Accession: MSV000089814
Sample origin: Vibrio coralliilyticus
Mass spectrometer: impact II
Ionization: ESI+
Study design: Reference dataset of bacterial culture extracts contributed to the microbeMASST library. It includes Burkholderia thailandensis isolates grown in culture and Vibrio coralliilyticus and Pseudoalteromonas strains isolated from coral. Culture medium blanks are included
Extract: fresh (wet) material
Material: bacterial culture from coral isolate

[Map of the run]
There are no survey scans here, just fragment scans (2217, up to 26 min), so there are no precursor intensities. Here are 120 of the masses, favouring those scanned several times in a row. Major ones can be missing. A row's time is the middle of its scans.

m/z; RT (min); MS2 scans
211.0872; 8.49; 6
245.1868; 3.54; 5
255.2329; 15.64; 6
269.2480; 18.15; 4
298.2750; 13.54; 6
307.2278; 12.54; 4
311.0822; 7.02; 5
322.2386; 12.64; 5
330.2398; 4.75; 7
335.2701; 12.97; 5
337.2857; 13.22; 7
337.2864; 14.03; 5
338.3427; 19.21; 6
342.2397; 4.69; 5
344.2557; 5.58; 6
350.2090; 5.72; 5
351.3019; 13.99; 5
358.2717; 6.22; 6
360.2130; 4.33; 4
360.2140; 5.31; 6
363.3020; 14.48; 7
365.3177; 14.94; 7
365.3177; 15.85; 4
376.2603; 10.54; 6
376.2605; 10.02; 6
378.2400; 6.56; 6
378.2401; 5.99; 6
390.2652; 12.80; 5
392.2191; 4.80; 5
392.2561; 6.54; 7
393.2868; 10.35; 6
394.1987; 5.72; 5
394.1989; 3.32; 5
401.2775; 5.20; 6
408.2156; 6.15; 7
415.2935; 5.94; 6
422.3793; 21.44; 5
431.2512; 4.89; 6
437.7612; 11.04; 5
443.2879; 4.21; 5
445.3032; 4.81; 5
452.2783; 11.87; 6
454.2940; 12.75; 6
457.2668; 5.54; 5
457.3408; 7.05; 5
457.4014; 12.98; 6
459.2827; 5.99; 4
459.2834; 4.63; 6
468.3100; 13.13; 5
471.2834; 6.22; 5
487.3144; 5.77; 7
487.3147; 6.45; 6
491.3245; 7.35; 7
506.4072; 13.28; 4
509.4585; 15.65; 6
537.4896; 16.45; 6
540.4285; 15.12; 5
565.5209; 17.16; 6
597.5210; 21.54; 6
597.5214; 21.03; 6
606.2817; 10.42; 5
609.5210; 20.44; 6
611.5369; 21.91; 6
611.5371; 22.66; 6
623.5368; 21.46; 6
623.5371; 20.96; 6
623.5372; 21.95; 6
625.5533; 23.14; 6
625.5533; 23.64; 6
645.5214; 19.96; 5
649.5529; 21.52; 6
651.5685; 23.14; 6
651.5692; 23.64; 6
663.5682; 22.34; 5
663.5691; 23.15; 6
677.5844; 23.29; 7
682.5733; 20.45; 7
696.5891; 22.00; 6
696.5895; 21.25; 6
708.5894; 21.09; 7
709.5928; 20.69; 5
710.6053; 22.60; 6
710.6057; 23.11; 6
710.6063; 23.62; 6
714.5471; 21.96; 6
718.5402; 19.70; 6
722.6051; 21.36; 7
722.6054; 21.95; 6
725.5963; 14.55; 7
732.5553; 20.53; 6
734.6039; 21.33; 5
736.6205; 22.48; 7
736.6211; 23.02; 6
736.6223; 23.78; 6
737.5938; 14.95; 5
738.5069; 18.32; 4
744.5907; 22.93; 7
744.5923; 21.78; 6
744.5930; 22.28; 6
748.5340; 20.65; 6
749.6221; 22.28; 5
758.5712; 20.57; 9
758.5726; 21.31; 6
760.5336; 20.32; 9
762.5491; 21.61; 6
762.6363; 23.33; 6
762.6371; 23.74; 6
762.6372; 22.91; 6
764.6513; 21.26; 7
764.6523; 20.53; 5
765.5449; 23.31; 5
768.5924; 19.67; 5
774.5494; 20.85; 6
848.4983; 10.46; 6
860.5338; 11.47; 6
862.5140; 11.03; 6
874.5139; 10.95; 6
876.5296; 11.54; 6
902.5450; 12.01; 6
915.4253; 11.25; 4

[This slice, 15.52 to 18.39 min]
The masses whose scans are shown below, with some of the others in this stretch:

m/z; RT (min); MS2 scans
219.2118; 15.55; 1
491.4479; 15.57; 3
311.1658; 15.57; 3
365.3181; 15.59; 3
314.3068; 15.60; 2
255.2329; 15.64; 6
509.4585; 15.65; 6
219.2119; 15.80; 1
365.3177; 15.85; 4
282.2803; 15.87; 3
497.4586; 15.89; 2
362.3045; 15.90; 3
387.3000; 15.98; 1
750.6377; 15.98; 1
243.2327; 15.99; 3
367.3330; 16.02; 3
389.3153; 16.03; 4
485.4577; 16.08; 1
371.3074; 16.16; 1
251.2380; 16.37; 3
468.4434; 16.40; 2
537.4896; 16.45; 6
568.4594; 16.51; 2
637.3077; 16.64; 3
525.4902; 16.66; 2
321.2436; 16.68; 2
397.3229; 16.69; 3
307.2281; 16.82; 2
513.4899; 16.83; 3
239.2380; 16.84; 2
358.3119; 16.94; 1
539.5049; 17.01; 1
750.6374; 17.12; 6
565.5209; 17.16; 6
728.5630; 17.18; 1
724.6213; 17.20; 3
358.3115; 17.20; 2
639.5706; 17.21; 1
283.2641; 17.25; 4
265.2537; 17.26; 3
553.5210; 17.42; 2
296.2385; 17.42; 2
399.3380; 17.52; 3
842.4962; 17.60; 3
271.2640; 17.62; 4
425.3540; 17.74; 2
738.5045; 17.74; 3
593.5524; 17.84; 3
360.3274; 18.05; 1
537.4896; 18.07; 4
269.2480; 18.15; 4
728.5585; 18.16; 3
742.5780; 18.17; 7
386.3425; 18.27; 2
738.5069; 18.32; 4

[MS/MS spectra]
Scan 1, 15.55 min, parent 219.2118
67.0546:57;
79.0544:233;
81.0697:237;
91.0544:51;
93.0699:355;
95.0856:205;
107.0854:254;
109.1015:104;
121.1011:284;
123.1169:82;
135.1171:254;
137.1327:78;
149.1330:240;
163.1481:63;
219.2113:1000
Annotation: The ion is C16H27+.
Annotated peaks: 67.0546 = C5H7+; 79.0544 = C6H7+; 81.0697 = C6H9+; 91.0544 = C7H7+; 93.0699 = C7H9+; 95.0856 = C7H11+; 107.0854 = C8H11+; 109.1015 = C8H13+; 121.1011 = C9H13+; 123.1169 = C9H15+; 135.1171 = C10H15+; 137.1327 = C10H17+; 149.1330 = C11H17+; 163.1481 = C12H19+; 219.2113 = C16H27+ (precursor)

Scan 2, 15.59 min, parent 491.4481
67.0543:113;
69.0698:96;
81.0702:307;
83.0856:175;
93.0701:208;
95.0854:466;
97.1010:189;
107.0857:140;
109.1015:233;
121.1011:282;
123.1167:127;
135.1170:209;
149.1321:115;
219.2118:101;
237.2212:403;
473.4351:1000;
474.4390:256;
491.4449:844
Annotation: A weak lead: FA 32:3;O, C32H58O3, [M+H]+.
Annotated peaks: 67.0543 = C5H7+; 69.0698 = C5H9+; 81.0702 = C6H9+; 83.0856 = C6H11+; 93.0701 = C7H9+; 95.0854 = C7H11+; 97.1010 = C7H13+; 107.0857 = C8H11+; 109.1015 = C8H13+; 121.1011 = C9H13+; 123.1167 = C9H15+; 135.1170 = C10H15+; 149.1321 = C11H17+; 219.2118 = C16H27+; 237.2212 = C16H29O+; 473.4351 = C32H57O2+; 491.4449 = C32H59O3+ (precursor)

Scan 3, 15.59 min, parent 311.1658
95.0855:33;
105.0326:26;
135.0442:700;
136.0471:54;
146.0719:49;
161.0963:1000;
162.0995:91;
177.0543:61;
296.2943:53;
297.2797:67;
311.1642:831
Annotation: Avobenzone, C20H22O3, [M+H]+, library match (level 2). SMILES COc1ccc(C(=O)CC(=O)c2ccc(C(C)(C)C)cc2)cc1. (Phenylpropanoids and polyketides / Linear 1,3-diarylpropanoids).
Annotated peaks: 105.0326 = C7H5O+ benzoyl; 135.0442 = C8H7O2+ methylenedioxybenzyl or methoxybenzoyl; 161.0963 = C11H13O+; 177.0543 = C10H9O3+; 311.1642 = C20H23O3+ (precursor)

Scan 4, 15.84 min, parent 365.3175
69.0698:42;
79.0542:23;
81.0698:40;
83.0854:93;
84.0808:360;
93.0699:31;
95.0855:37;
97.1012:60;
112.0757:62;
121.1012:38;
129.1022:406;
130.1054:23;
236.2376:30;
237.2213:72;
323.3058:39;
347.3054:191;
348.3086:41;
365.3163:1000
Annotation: The ion is C22H41N2O2+. Class: Carboxylic acids and derivatives.
Annotated peaks: 69.0698 = C5H9+; 79.0542 = C6H7+; 81.0698 = C6H9+; 83.0854 = C6H11+; 84.0808 = C5H10N+; 93.0699 = C7H9+; 95.0855 = C7H11+; 97.1012 = C7H13+; 112.0757 = C6H10NO+; 121.1012 = C9H13+; 129.1022 = C6H13N2O+; 236.2376 = C16H30N+; 237.2213 = C16H29O+; 323.3058 = C20H39N2O+; 347.3054 = C22H39N2O+; 365.3163 = C22H41N2O2+ (precursor)

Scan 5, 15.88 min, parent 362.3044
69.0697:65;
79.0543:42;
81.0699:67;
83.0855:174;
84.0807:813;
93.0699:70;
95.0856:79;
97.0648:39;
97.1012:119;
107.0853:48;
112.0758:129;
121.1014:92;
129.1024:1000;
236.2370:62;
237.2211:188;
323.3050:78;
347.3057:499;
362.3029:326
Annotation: Tentative composition C21H41NNaO2+. Another ion of the same compound would help confirm this.

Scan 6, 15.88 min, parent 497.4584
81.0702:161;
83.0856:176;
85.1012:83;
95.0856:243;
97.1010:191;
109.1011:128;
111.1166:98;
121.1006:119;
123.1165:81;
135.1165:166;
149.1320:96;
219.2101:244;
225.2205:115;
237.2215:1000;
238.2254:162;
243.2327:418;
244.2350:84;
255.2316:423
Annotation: The ion is C31H61O4+. Class: Fatty Acyls.
Annotated peaks: 81.0702 = C6H9+; 83.0856 = C6H11+; 85.1012 = C6H13+; 95.0856 = C7H11+; 97.1010 = C7H13+; 109.1011 = C8H13+; 111.1166 = C8H15+; 121.1006 = C9H13+; 123.1165 = C9H15+; 135.1165 = C10H15+; 149.1320 = C11H17+; 219.2101 = C16H27+; 225.2205 = C15H29O+; 237.2215 = C16H29O+; 243.2327 = C15H31O2+; 255.2316 = C16H31O2+

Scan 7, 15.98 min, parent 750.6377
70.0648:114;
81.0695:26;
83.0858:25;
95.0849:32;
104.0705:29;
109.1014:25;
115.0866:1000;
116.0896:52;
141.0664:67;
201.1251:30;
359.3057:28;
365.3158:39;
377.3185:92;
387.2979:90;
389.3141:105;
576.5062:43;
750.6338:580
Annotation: Small ions: 115.0866 C5H11N2O+, 70.0648 C4H8N+.

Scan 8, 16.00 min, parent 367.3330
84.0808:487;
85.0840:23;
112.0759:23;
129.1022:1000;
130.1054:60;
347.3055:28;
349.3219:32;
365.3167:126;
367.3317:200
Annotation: Level 3: related to the [M+H]+ ion of Lys-C16:0, CCCCCCCCCCCCCCCC(=O)NC(CCCCN)C(=O)O, with -H2O (-18.0106 Da). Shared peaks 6, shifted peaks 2. That gives C22H43N2O2+. Treat the relationship as a lead only.
Annotated peaks: 84.0808 = C5H10N+; 112.0759 = C6H10NO+; 129.1022 = C6H13N2O+; 349.3219 = C22H41N2O+; 367.3317 = C22H43N2O2+ (precursor)

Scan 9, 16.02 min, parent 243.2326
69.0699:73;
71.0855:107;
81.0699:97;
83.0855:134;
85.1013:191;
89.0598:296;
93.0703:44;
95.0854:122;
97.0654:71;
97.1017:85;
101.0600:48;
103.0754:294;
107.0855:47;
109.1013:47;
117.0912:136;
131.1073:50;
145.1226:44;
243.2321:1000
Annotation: The ion is C15H31O2+. Class: Fatty Acyls.
Annotated peaks: 69.0699 = C5H9+; 71.0855 = C5H11+; 81.0699 = C6H9+; 83.0855 = C6H11+; 85.1013 = C6H13+; 93.0703 = C7H9+; 95.0854 = C7H11+; 97.0654 = C6H9O+; 97.1017 = C7H13+; 101.0600 = C5H9O2+; 103.0754 = C5H11O2+; 107.0855 = C8H11+; 109.1013 = C8H13+; 117.0912 = C6H13O2+; 131.1073 = C7H15O2+; 145.1226 = C8H17O2+; 243.2321 = C15H31O2+ (precursor)

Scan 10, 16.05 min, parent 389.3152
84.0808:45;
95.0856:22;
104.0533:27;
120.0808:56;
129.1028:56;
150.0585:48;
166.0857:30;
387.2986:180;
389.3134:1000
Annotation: Small ions: 129.1028 C6H13N2O+, 120.0808 C8H10N+, 95.0856 C7H11+, 84.0808 C5H10N+. Commonly read as 120.0808 (phenylalanine immonium), 84.0808 (lysine or pipecolate immonium), though other structures fit.

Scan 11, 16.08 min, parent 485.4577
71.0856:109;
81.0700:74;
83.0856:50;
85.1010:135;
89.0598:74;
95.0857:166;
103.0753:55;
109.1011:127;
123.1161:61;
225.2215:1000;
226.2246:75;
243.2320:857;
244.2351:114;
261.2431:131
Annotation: The ion is C30H61O4+.
Annotated peaks: 71.0856 = C5H11+; 81.0700 = C6H9+; 83.0856 = C6H11+; 85.1010 = C6H13+; 95.0857 = C7H11+; 103.0753 = C5H11O2+; 109.1011 = C8H13+; 123.1161 = C9H15+; 225.2215 = C15H29O+; 243.2320 = C15H31O2+; 261.2431 = C15H33O3+

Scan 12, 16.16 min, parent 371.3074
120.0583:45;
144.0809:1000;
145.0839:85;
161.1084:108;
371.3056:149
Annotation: Likely tryptamine-C14:0, CCCCCCCCCCCCCC(=O)NCCc1c[nH]c2ccccc12 or a close isomer (C24H38N2O, [M+H]+). Class: Indoles and derivatives.
Annotated peaks: 144.0809 = C10H10N+; 371.3056 = C24H39N2O+ (precursor)
Candidates for C24H38N2O [M+H]+, with the chance of each: tryptamine-C14:0, CCCCCCCCCCCCCC(=O)NCCc1c[nH]c2ccccc12 47%; none of these 53%

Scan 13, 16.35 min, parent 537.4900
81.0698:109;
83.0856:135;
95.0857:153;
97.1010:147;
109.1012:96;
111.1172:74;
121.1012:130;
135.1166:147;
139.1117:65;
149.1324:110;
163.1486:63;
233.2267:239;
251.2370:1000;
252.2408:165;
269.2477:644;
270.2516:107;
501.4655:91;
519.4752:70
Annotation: The ion is C34H65O4+. Class: Fatty Acyls.
Annotated peaks: 81.0698 = C6H9+; 83.0856 = C6H11+; 95.0857 = C7H11+; 97.1010 = C7H13+; 109.1012 = C8H13+; 111.1172 = C8H15+; 121.1012 = C9H13+; 135.1166 = C10H15+; 139.1117 = C9H15O+; 149.1324 = C11H17+; 163.1486 = C12H19+; 233.2267 = C17H29+; 251.2370 = C17H31O+; 269.2477 = C17H33O2+; 501.4655 = C34H61O2+; 519.4752 = C34H63O3+

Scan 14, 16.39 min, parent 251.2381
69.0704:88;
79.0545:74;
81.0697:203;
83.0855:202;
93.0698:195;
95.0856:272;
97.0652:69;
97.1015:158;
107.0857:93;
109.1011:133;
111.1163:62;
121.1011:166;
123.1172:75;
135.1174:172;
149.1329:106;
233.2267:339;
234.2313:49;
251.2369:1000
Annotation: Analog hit: FA 18:1 | [M+H-H2O]+ | delta -14.0157 | -CH2. 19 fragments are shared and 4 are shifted. Ion formula C17H31O+.
Annotated peaks: 69.0704 = C5H9+; 79.0545 = C6H7+; 81.0697 = C6H9+; 83.0855 = C6H11+; 93.0698 = C7H9+; 95.0856 = C7H11+; 97.0652 = C6H9O+; 97.1015 = C7H13+; 107.0857 = C8H11+; 109.1011 = C8H13+; 111.1163 = C8H15+; 121.1011 = C9H13+; 123.1172 = C9H15+; 135.1174 = C10H15+; 149.1329 = C11H17+; 233.2267 = C17H29+; 251.2369 = C17H31O+ (precursor)

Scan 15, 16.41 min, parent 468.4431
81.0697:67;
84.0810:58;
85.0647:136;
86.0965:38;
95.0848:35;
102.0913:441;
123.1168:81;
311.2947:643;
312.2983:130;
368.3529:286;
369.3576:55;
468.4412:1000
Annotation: [M+H]+ of C29H57NO3; a weak lead is CCCCCCCCCCCCCCCCCC(=O)OCCN1C(C)(C)CC(O)CC1(C)C or something close to it. Class: Fatty Acyls.
Annotated peaks: 81.0697 = C6H9+; 84.0810 = C5H10N+; 85.0647 = C5H9O+; 86.0965 = C5H12N+; 95.0848 = C7H11+; 102.0913 = C5H12NO+; 123.1168 = C9H15+; 311.2947 = C20H39O2+; 368.3529 = C23H46NO2+; 468.4412 = C29H58NO3+ (precursor)

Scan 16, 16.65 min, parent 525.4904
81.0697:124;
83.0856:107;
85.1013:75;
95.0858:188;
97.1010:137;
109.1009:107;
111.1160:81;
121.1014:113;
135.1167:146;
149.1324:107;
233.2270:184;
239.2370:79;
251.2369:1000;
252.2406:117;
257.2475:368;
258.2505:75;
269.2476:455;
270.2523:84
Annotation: The ion is C33H65O4+. Class: Fatty Acyls.
Annotated peaks: 81.0697 = C6H9+; 83.0856 = C6H11+; 85.1013 = C6H13+; 95.0858 = C7H11+; 97.1010 = C7H13+; 109.1009 = C8H13+; 111.1160 = C8H15+; 121.1014 = C9H13+; 135.1167 = C10H15+; 149.1324 = C11H17+; 233.2270 = C17H29+; 239.2370 = C16H31O+; 251.2369 = C17H31O+; 257.2475 = C16H33O2+; 269.2476 = C17H33O2+

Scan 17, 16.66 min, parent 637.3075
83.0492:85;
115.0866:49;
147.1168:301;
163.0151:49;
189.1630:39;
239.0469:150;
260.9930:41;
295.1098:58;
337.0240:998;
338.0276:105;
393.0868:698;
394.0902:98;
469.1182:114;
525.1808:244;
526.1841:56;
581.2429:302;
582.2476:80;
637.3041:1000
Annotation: Tentative composition C33H51O8P2+.
Annotated peaks: 83.0492 = C5H7O+; 147.1168 = C11H15+; 163.0151 = C5H8O4P+; 239.0469 = C11H12O4P+; 260.9930 = C5H11O8P2+; 295.1098 = C15H20O4P+; 337.0240 = C11H15O8P2+; 393.0868 = C15H23O8P2+; 469.1182 = C21H27O8P2+; 525.1808 = C25H35O8P2+; 581.2429 = C29H43O8P2+; 637.3041 = C33H51O8P2+ (precursor)
Candidates for C33H50O8P2 [M+H]+, with the chance of each: CC(C)(C)c1ccc(OP2(=O)OCC3(CO2)COP(=O)(Oc2ccc(C(C)(C)C)cc2C(C)(C)C)OC3)c(C(C)(C)C)c1 46%; none of these 54%

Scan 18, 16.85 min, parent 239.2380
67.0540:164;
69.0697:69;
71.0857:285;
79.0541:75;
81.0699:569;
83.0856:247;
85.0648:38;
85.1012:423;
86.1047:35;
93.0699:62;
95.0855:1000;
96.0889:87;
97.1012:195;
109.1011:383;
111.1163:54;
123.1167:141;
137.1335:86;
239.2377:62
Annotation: The ion is C16H31O+. Class: Fatty Acyls. May be an in-source fragment.
Annotated peaks: 67.0540 = C5H7+; 69.0697 = C5H9+; 71.0857 = C5H11+; 79.0541 = C6H7+; 81.0699 = C6H9+; 83.0856 = C6H11+; 85.1012 = C6H13+; 93.0699 = C7H9+; 95.0855 = C7H11+; 97.1012 = C7H13+; 109.1011 = C8H13+; 111.1163 = C8H15+; 123.1167 = C9H15+; 239.2377 = C16H31O+ (precursor)

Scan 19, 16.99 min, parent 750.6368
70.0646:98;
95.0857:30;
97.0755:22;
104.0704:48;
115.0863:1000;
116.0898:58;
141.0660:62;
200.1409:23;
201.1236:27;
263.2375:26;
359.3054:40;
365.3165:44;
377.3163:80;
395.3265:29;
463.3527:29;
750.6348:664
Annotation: Small ions: 141.0660 C6H9N2O2+, 115.0863 C5H11N2O+, 70.0646 C4H8N+.

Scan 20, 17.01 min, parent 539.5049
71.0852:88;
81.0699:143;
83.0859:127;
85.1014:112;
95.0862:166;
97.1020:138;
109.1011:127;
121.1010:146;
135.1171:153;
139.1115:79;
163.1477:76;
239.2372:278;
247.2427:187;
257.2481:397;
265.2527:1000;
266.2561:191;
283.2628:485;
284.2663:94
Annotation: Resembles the [M+H]+ spectrum of DG 34:1 (m/z 595.5296); the precursor differs by -C3H4O. 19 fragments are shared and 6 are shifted. Formula C34H66O4, [M+H]+. The formula is firmer than the structure.
Annotated peaks: 83.0859 = C6H11+; 95.0862 = C7H11+; 97.1020 = C7H13+; 109.1011 = C8H13+; 121.1010 = C9H13+; 135.1171 = C10H15+; 139.1115 = C9H15O+; 163.1477 = C12H19+; 239.2372 = C16H31O+; 247.2427 = C18H31+; 257.2481 = C16H33O2+; 265.2527 = C18H33O+; 283.2628 = C18H35O2+

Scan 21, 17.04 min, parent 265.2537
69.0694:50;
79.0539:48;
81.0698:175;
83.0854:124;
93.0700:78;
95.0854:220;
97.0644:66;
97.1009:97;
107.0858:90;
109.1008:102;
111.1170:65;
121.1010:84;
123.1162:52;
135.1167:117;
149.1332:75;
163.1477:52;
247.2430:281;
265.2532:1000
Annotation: The ion is C18H33O+. Class: Fatty Acyls.
Annotated peaks: 69.0694 = C5H9+; 79.0539 = C6H7+; 81.0698 = C6H9+; 83.0854 = C6H11+; 93.0700 = C7H9+; 95.0854 = C7H11+; 97.0644 = C6H9O+; 97.1009 = C7H13+; 107.0858 = C8H11+; 109.1008 = C8H13+; 111.1170 = C8H15+; 121.1010 = C9H13+; 123.1162 = C9H15+; 135.1167 = C10H15+; 149.1332 = C11H17+; 163.1477 = C12H19+; 247.2430 = C18H31+; 265.2532 = C18H33O+ (precursor)

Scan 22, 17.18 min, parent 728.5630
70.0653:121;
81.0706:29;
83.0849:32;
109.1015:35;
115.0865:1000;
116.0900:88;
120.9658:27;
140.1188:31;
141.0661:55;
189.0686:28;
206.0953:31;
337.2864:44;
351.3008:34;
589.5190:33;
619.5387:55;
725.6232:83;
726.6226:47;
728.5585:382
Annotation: Small ions: 141.0661 C6H9N2O2+, 115.0865 C5H11N2O+, 70.0653 C4H8N+.

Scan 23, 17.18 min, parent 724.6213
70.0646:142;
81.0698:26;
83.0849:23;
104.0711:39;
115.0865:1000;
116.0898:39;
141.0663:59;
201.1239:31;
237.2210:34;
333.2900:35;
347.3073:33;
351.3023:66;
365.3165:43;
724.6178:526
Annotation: Small ions: 115.0865 C5H11N2O+, 70.0646 C4H8N+.

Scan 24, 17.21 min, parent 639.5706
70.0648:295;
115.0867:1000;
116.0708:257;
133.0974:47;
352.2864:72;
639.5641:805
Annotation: Likely formula C38H74N2O5 ([M+H]+, ion C38H75N2O5+). Class: Carboxylic acids and derivatives.
Annotated peaks: 70.0648 = C4H8N+; 115.0867 = C5H11N2O+; 116.0708 = C5H10NO2+; 133.0974 = C5H13N2O2+; 639.5641 = C38H75N2O5+ (precursor)
Candidates for C38H74N2O5 [M+H]+, with the chance of each: CCCCCCCCCCCCCCCCC(=O)OC(CCCCCCCCCCCCC)CC(=O)NC(CCCN)C(=O)O (in silico) 8%; CCCCCCCCCCCCCCCCC(=O)OC(CCCCCCCC)CCCCCCC(=O)NC(CCCN)C(=O)O 3%; CC(C)CCCCCCCCCCCCCC(=O)OC(CCCCCCCCCCC(C)C)CC(=O)NC(CCCN)C(=O)O (in silico) 3%; none of these 86%

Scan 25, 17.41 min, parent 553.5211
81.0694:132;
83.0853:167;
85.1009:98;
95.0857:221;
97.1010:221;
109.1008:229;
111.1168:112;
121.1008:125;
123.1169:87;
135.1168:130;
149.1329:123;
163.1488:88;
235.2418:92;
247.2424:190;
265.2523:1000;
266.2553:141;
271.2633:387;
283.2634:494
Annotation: The ion is C35H69O4+.
Annotated peaks: 81.0694 = C6H9+; 83.0853 = C6H11+; 85.1009 = C6H13+; 95.0857 = C7H11+; 97.1010 = C7H13+; 109.1008 = C8H13+; 111.1168 = C8H15+; 121.1008 = C9H13+; 123.1169 = C9H15+; 135.1168 = C10H15+; 149.1329 = C11H17+; 163.1488 = C12H19+; 235.2418 = C17H31+; 247.2424 = C18H31+; 265.2523 = C18H33O+; 271.2633 = C17H35O2+; 283.2634 = C18H35O2+

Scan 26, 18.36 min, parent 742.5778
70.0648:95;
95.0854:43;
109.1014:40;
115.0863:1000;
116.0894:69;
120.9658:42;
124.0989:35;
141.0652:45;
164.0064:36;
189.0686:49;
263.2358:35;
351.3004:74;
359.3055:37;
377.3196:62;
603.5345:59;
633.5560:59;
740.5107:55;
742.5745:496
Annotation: Small ions: 115.0863 C5H11N2O+, 70.0648 C4H8N+.

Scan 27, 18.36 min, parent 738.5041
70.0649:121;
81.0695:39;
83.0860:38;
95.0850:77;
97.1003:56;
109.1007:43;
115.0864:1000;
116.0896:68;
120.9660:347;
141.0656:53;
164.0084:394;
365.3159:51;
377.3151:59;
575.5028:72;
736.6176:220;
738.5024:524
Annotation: The ion is C39H74NNaO8P+. Another ion of the same compound would help confirm this. Some main peaks are unassigned, so the spectrum may be mixed.

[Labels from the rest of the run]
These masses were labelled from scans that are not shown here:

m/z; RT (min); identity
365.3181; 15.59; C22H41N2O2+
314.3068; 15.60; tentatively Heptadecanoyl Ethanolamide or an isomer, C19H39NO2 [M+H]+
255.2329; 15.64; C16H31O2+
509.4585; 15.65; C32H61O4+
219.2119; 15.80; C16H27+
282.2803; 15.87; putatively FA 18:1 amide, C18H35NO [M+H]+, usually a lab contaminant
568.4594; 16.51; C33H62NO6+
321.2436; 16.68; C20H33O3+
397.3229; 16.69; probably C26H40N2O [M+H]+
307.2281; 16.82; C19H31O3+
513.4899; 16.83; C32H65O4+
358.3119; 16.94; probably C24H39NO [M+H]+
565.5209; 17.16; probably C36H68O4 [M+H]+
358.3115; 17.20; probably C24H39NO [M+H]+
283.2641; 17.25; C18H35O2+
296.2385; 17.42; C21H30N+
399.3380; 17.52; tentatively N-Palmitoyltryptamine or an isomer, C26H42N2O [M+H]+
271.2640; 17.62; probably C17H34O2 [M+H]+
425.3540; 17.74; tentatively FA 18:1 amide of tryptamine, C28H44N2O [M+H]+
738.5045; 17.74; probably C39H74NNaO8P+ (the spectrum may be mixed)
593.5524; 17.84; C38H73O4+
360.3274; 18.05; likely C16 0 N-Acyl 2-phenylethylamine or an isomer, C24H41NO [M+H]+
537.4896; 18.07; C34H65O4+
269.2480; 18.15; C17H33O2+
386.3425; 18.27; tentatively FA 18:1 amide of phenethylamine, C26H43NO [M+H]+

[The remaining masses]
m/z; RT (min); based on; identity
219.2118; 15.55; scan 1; C16H27+
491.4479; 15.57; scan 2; tentatively FA 32:3;O, C32H58O3 [M+H]+
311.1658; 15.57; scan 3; putatively Avobenzone, C20H22O3 [M+H]+
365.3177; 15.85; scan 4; C22H41N2O2+
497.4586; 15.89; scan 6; C31H61O4+
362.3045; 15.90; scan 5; tentatively C21H41NNaO2+
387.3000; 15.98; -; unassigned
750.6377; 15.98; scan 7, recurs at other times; unassigned (perhaps background, or a peak's tail)
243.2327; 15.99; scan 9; C15H31O2+
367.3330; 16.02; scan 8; C22H43N2O2+
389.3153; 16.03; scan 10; unassigned
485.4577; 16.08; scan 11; C30H61O4+
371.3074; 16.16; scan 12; likely tryptamine-C14:0 or an isomer, C24H38N2O [M+H]+
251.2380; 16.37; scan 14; C17H31O+
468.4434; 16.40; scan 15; tentatively CCCCCCCCCCCCCCCCCC(=O)OCCN1C(C)(C)CC(O)CC1(C)C or an isomer, C29H57NO3 [M+H]+, usually a lab contaminant
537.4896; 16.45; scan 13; C34H65O4+
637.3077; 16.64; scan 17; tentatively C33H51O8P2+
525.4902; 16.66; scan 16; C33H65O4+
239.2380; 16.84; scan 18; C16H31O+
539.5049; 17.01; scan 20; probably C34H66O4 [M+H]+
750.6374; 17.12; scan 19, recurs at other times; unassigned (perhaps background, or a peak's tail)
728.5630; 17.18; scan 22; unassigned
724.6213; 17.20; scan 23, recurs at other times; unassigned (perhaps background, or a peak's tail)
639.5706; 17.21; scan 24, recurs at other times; probably C38H74N2O5 [M+H]+ (perhaps background, or a peak's tail)
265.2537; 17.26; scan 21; C18H33O+
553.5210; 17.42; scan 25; C35H69O4+
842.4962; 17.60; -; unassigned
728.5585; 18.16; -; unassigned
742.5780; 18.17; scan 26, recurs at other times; unassigned (perhaps background, or a peak's tail)
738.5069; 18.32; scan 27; probably C39H74NNaO8P+ (the spectrum may be mixed)